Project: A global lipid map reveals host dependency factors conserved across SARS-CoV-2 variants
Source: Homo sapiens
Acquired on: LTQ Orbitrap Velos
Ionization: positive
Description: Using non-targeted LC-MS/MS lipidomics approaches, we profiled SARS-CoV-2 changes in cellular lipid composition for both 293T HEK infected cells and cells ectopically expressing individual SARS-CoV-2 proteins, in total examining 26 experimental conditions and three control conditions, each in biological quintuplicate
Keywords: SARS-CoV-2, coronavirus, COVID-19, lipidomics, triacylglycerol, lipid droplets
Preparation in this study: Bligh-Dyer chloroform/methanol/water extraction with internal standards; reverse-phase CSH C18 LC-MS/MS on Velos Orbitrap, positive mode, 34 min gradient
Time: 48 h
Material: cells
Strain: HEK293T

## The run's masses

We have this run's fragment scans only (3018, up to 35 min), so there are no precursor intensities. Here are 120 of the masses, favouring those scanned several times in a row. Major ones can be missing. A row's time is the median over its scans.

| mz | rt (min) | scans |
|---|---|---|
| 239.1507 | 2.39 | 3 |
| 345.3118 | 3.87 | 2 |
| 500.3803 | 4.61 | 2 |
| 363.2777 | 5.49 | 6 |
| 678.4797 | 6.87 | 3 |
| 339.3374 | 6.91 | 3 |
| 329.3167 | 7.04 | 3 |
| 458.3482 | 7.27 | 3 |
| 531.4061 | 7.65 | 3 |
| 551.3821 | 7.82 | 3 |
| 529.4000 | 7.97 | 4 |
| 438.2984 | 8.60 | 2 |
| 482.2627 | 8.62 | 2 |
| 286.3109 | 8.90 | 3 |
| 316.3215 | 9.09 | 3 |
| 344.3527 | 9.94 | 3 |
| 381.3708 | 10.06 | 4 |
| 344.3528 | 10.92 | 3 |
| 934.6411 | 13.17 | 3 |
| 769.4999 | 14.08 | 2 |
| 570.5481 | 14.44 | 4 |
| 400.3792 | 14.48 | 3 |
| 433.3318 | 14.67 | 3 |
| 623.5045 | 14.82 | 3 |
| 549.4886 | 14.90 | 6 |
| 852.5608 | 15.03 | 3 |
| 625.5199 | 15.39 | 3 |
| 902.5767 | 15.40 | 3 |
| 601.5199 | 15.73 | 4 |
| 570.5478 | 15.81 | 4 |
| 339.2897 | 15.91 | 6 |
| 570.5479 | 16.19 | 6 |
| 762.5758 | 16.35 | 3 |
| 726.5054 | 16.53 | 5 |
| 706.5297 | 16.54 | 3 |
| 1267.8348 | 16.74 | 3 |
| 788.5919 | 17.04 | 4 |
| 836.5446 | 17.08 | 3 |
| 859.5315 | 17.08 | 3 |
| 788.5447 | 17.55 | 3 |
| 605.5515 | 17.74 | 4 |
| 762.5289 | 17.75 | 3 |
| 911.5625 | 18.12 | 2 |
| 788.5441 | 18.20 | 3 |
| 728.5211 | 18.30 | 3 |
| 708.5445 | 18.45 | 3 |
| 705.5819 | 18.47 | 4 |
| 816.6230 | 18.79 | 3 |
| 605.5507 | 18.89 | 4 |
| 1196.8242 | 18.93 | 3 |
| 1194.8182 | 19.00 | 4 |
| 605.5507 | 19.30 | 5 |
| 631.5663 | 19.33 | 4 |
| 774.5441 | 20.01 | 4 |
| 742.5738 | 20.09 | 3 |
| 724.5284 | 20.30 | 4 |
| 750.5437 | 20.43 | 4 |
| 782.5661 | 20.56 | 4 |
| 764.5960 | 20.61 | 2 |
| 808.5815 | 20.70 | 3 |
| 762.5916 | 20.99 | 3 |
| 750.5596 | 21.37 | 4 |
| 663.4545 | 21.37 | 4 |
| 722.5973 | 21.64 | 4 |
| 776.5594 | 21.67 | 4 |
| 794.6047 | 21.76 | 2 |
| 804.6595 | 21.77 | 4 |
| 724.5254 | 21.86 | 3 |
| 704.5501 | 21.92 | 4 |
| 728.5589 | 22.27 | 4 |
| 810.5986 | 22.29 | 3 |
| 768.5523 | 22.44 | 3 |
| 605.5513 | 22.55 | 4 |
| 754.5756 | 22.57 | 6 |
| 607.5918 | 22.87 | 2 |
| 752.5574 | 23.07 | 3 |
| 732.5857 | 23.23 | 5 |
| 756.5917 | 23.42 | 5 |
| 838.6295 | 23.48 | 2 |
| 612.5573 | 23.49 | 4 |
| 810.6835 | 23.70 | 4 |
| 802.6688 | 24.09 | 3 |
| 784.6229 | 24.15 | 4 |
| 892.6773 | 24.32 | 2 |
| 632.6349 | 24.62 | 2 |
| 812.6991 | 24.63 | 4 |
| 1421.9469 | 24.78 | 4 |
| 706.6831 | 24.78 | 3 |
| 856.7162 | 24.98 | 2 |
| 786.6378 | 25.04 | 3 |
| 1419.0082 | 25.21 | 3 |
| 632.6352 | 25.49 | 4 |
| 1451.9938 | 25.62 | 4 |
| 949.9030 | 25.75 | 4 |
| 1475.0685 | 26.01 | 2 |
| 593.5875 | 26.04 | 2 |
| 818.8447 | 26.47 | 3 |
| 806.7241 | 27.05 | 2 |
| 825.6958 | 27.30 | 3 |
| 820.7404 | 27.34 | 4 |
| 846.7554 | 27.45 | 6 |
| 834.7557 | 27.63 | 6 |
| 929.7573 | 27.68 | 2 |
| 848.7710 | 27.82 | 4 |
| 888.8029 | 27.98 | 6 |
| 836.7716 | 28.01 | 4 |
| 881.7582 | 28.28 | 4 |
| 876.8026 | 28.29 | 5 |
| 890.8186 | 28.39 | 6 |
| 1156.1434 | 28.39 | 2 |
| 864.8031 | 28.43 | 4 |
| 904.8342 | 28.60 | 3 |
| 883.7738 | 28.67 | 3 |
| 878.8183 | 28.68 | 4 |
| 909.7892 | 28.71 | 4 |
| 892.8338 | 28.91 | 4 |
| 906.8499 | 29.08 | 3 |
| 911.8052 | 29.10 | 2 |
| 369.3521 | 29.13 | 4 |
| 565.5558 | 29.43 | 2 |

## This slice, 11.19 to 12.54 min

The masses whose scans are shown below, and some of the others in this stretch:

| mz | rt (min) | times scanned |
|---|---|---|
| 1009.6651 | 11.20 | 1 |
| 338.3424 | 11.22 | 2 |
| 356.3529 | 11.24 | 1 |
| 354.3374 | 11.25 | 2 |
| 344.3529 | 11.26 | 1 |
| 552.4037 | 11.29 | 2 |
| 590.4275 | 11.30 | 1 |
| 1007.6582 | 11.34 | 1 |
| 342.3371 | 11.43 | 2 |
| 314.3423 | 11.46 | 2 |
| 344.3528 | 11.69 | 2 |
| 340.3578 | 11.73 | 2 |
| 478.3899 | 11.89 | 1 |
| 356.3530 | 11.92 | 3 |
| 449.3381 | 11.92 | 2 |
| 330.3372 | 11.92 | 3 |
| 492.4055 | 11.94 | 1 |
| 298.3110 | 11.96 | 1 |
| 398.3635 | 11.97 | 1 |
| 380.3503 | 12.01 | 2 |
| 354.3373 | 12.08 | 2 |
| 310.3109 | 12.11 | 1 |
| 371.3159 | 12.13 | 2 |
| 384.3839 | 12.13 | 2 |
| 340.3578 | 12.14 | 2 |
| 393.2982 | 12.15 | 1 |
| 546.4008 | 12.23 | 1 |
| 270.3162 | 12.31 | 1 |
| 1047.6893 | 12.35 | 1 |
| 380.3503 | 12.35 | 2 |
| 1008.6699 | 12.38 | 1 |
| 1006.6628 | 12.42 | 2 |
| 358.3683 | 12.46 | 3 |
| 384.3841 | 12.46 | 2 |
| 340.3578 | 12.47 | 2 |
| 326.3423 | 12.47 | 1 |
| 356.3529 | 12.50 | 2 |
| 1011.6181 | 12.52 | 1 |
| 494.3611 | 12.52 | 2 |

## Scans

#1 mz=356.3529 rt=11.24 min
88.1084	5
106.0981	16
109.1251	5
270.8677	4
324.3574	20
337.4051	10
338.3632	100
Composition C22H46NO2+; not identified further. Some main peaks are unassigned, so the spectrum may be mixed.

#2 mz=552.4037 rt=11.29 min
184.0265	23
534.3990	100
Composition C28H59NO7P+; not identified further. This scan alone may not settle the call.

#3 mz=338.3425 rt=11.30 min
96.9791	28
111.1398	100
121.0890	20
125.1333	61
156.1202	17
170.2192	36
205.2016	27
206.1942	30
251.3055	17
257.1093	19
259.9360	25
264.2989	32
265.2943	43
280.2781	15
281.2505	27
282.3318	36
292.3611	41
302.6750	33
Best ion formula, uncertain: C22H44NO+. This scan alone may not settle the call. Some main peaks are unassigned, so the spectrum may be mixed.

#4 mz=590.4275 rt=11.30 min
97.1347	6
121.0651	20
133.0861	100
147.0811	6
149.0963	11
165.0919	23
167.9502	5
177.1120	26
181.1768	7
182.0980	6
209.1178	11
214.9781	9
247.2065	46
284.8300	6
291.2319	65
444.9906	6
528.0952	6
Tentatively CCCCCCCCCc1ccc(OCCOCCOCCOCCOCCOCCOCCOCCO)cc1 or a related isomer (C31H56O9, [M+NH4]+).
Annotated peaks: 291.2319 = C19H31O2+; 247.2065 = C17H27O+; 209.1178 = C12H17O3+; 165.0919 = C10H13O2+; 149.0963 = C10H13O+; 147.0811 = C10H11O+; 121.0651 = C8H9O+
Candidates for C31H56O9 [M+NH4]+, with the chance of each: CCCCCCCCCc1ccc(OCCOCCOCCOCCOCCOCCOCCOCCO)cc1 (34%); CCC(C)CCC(CC)c1ccc(OCCOCCOCCOCCOCCOCCOCCOCCO)cc1 (4%); CCCCCCC(C)(C)c1ccc(OCCOCCOCCOCCOCCOCCOCCOCCO)cc1 (4%); CCCCC(CCCC)c1ccc(OCCOCCOCCOCCOCCOCCOCCOCCO)cc1 (3%); none of these (55%)

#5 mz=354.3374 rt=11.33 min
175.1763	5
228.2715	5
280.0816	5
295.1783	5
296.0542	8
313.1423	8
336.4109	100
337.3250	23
Best ion formula, uncertain: C22H44NO2+. This scan alone may not settle the call. Some main peaks are unassigned, so the spectrum may be mixed.

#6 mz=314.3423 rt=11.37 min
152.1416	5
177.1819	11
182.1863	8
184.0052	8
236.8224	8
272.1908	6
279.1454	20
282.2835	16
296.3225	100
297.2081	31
Best ion formula, uncertain: C20H44NO+. This scan alone may not settle the call. Some main peaks are unassigned, so the spectrum may be mixed.

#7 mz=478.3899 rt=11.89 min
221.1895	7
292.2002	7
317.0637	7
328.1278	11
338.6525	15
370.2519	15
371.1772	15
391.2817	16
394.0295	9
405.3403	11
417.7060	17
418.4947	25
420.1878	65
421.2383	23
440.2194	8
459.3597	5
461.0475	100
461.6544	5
Best ion formula, uncertain: C29H52NO4+. Some main peaks are unassigned, so the spectrum may be mixed.

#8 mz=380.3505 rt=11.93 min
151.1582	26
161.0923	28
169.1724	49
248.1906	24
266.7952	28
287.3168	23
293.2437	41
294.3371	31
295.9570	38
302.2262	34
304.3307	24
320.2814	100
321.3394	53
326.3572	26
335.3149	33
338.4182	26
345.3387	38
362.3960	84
Composition C22H47NNaO2+; not identified further. This ion alone may not settle the call.

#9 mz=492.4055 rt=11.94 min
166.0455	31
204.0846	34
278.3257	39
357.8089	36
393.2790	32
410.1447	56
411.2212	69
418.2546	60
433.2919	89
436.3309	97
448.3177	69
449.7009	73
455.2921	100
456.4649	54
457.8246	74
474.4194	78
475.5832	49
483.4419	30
Best ion formula, uncertain: C30H54NO4+. This scan alone may not settle the call. Some main peaks are unassigned, so the spectrum may be mixed.

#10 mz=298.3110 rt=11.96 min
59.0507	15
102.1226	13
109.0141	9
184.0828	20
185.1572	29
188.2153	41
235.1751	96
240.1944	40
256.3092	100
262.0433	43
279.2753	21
Best ion formula, uncertain: C19H40NO+. Some main peaks are unassigned, so the spectrum may be mixed.

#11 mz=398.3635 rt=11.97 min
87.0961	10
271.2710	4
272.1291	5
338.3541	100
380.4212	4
Best ion formula, uncertain: C24H48NO3+. This scan alone may not settle the call.

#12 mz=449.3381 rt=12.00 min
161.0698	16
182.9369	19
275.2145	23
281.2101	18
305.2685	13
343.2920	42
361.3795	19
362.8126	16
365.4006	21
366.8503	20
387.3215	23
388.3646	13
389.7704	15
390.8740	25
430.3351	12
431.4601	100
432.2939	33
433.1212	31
Best ion formula, uncertain: C26H45N2O4+. This scan alone may not settle the call. Some main peaks are unassigned, so the spectrum may be mixed.

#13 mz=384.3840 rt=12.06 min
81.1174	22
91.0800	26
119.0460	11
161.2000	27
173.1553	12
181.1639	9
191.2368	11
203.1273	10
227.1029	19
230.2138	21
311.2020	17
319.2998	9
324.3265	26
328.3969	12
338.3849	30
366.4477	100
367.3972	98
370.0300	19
Best ion formula, uncertain: C24H50NO2+. Some main peaks are unassigned, so the spectrum may be mixed.

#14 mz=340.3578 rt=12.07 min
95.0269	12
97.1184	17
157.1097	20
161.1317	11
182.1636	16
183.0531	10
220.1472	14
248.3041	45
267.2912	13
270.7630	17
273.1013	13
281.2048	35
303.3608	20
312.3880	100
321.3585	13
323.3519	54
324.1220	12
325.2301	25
Best ion formula, uncertain: C22H46NO+. This scan alone may not settle the call. Some main peaks are unassigned, so the spectrum may be mixed.

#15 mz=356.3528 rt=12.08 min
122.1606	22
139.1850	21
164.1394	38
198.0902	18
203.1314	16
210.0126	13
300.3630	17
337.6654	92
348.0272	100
Composition C22H46NO2+; not identified further. Some main peaks are unassigned, so the spectrum may be mixed.

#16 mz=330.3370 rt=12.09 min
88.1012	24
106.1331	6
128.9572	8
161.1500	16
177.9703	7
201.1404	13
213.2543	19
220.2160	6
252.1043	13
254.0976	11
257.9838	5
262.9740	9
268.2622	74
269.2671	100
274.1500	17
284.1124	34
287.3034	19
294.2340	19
Best ion formula, uncertain: C20H44NO2+. Some main peaks are unassigned, so the spectrum may be mixed.

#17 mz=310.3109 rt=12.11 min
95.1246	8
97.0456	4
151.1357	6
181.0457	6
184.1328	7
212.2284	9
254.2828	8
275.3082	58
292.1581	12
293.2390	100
Composition C20H40NO+; not identified further. This scan alone may not settle the call. Some main peaks are unassigned, so the spectrum may be mixed.

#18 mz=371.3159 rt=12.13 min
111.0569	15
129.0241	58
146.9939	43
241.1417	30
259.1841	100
Composition C22H43O4+; not identified further. This scan alone may not settle the call. Some main peaks are unassigned, so the spectrum may be mixed.

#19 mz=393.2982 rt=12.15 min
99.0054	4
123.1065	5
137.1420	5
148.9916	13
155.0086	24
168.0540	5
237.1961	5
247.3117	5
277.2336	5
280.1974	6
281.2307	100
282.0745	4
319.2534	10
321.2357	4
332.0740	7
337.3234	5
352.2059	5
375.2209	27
Composition C22H42NaO4+; not identified further. This ion alone may not settle the call. Some main peaks are unassigned, so the spectrum may be mixed.

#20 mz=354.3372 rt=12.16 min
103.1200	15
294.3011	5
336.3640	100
Best ion formula, uncertain: C22H44NO2+. Some main peaks are unassigned, so the spectrum may be mixed.

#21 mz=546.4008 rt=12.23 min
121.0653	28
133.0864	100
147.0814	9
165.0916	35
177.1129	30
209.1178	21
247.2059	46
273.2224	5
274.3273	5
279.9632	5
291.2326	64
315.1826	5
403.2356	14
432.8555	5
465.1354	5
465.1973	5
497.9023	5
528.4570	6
Tentatively CCCCCCCCCc1ccc(OCCOCCOCCOCCOCCOCCOCCO)cc1 or a related isomer (C29H52O8, [M+NH4]+).
Annotated peaks: 291.2326 = C19H31O2+; 273.2224 = C19H29O+; 247.2059 = C17H27O+; 209.1178 = C12H17O3+; 165.0916 = C10H13O2+; 147.0814 = C10H11O+; 121.0653 = C8H9O+
Candidates for C29H52O8 [M+NH4]+, with the chance of each: CCCCCCCCCc1ccc(OCCOCCOCCOCCOCCOCCOCCO)cc1 (21%); CCCCCCC(C)(C)c1ccc(OCCOCCOCCOCCOCCOCCOCCO)cc1 (17%); none of these (62%)

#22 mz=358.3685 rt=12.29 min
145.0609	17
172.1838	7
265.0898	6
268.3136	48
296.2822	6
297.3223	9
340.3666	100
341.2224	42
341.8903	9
Best ion formula, uncertain: C22H48NO2+. Some main peaks are unassigned, so the spectrum may be mixed.

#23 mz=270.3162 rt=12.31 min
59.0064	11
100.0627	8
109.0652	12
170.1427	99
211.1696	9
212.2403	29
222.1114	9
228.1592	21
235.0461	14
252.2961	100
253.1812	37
Best ion formula, uncertain: C18H40N+. Some main peaks are unassigned, so the spectrum may be mixed.

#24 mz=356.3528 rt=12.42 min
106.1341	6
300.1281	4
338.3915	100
Composition C22H46NO2+; not identified further. Some main peaks are unassigned, so the spectrum may be mixed.

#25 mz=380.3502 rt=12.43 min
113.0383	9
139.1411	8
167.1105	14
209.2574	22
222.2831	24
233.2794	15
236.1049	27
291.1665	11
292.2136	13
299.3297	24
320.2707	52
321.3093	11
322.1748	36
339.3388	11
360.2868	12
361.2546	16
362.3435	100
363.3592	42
Best ion formula, uncertain: C22H47NNaO2+. This ion alone may not settle the call. Some main peaks are unassigned, so the spectrum may be mixed.

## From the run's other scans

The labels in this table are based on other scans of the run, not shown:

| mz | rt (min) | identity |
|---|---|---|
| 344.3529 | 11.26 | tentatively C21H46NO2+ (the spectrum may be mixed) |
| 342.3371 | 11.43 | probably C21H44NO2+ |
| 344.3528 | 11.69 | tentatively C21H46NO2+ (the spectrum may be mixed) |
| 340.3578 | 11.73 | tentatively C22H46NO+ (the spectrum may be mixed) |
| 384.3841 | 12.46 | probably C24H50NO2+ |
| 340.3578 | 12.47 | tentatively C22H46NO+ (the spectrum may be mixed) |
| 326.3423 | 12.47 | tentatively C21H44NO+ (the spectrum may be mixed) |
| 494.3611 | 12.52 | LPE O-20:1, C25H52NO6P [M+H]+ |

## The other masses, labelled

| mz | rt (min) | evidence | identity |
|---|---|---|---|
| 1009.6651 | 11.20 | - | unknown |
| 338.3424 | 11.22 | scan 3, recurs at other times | tentatively C22H44NO+ (the spectrum may be mixed) (perhaps background, or a peak's tail) |
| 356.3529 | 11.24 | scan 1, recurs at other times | probably C22H46NO2+ (the spectrum may be mixed) (perhaps background, or a peak's tail) |
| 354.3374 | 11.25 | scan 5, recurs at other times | tentatively C22H44NO2+ (the spectrum may be mixed) (perhaps background, or a peak's tail) |
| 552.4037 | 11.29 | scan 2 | probably C28H59NO7P+ |
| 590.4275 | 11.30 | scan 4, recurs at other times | tentatively CCCCCCCCCc1ccc(OCCOCCOCCOCCOCCOCCOCCOCCO)cc1 or an isomer, C31H56O9 [M+NH4]+, usually a lab contaminant (perhaps background, or a peak's tail) |
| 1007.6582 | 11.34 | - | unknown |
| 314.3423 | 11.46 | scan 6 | tentatively C20H44NO+ (the spectrum may be mixed) |
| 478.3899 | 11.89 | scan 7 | tentatively C29H52NO4+ (the spectrum may be mixed) |
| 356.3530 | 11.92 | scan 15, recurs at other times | probably C22H46NO2+ (the spectrum may be mixed) (perhaps background, or a peak's tail) |
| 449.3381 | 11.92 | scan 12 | tentatively C26H45N2O4+ (the spectrum may be mixed) |
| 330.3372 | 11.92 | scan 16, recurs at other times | tentatively C20H44NO2+ (the spectrum may be mixed) (perhaps background, or a peak's tail) |
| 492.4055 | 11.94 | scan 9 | tentatively C30H54NO4+ (the spectrum may be mixed) |
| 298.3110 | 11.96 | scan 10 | tentatively C19H40NO+ (the spectrum may be mixed) |
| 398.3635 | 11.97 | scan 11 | tentatively C24H48NO3+ |
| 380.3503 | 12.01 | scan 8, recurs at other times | probably C22H47NNaO2+ (perhaps background, or a peak's tail) |
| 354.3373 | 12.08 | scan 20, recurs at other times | tentatively C22H44NO2+ (the spectrum may be mixed) (perhaps background, or a peak's tail) |
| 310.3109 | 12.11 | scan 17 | probably C20H40NO+ (the spectrum may be mixed) |
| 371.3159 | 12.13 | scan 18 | probably C22H43O4+ (the spectrum may be mixed) |
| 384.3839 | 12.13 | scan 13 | tentatively C24H50NO2+ (the spectrum may be mixed) |
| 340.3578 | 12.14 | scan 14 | tentatively C22H46NO+ (the spectrum may be mixed) |
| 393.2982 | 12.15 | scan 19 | probably C22H42NaO4+ (the spectrum may be mixed) |
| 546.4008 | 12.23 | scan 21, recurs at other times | tentatively CCCCCCCCCc1ccc(OCCOCCOCCOCCOCCOCCOCCO)cc1 or an isomer, C29H52O8 [M+NH4]+, usually a lab contaminant (perhaps background, or a peak's tail) |
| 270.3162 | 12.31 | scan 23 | tentatively C18H40N+ (the spectrum may be mixed) |
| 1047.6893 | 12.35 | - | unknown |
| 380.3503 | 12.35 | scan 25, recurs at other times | tentatively C22H47NNaO2+ (the spectrum may be mixed) (perhaps background, or a peak's tail) |
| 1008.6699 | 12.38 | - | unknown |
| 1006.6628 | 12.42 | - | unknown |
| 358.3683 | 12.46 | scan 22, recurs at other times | tentatively C22H48NO2+ (the spectrum may be mixed) (perhaps background, or a peak's tail) |
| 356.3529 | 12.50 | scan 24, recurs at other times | probably C22H46NO2+ (the spectrum may be mixed) (perhaps background, or a peak's tail) |
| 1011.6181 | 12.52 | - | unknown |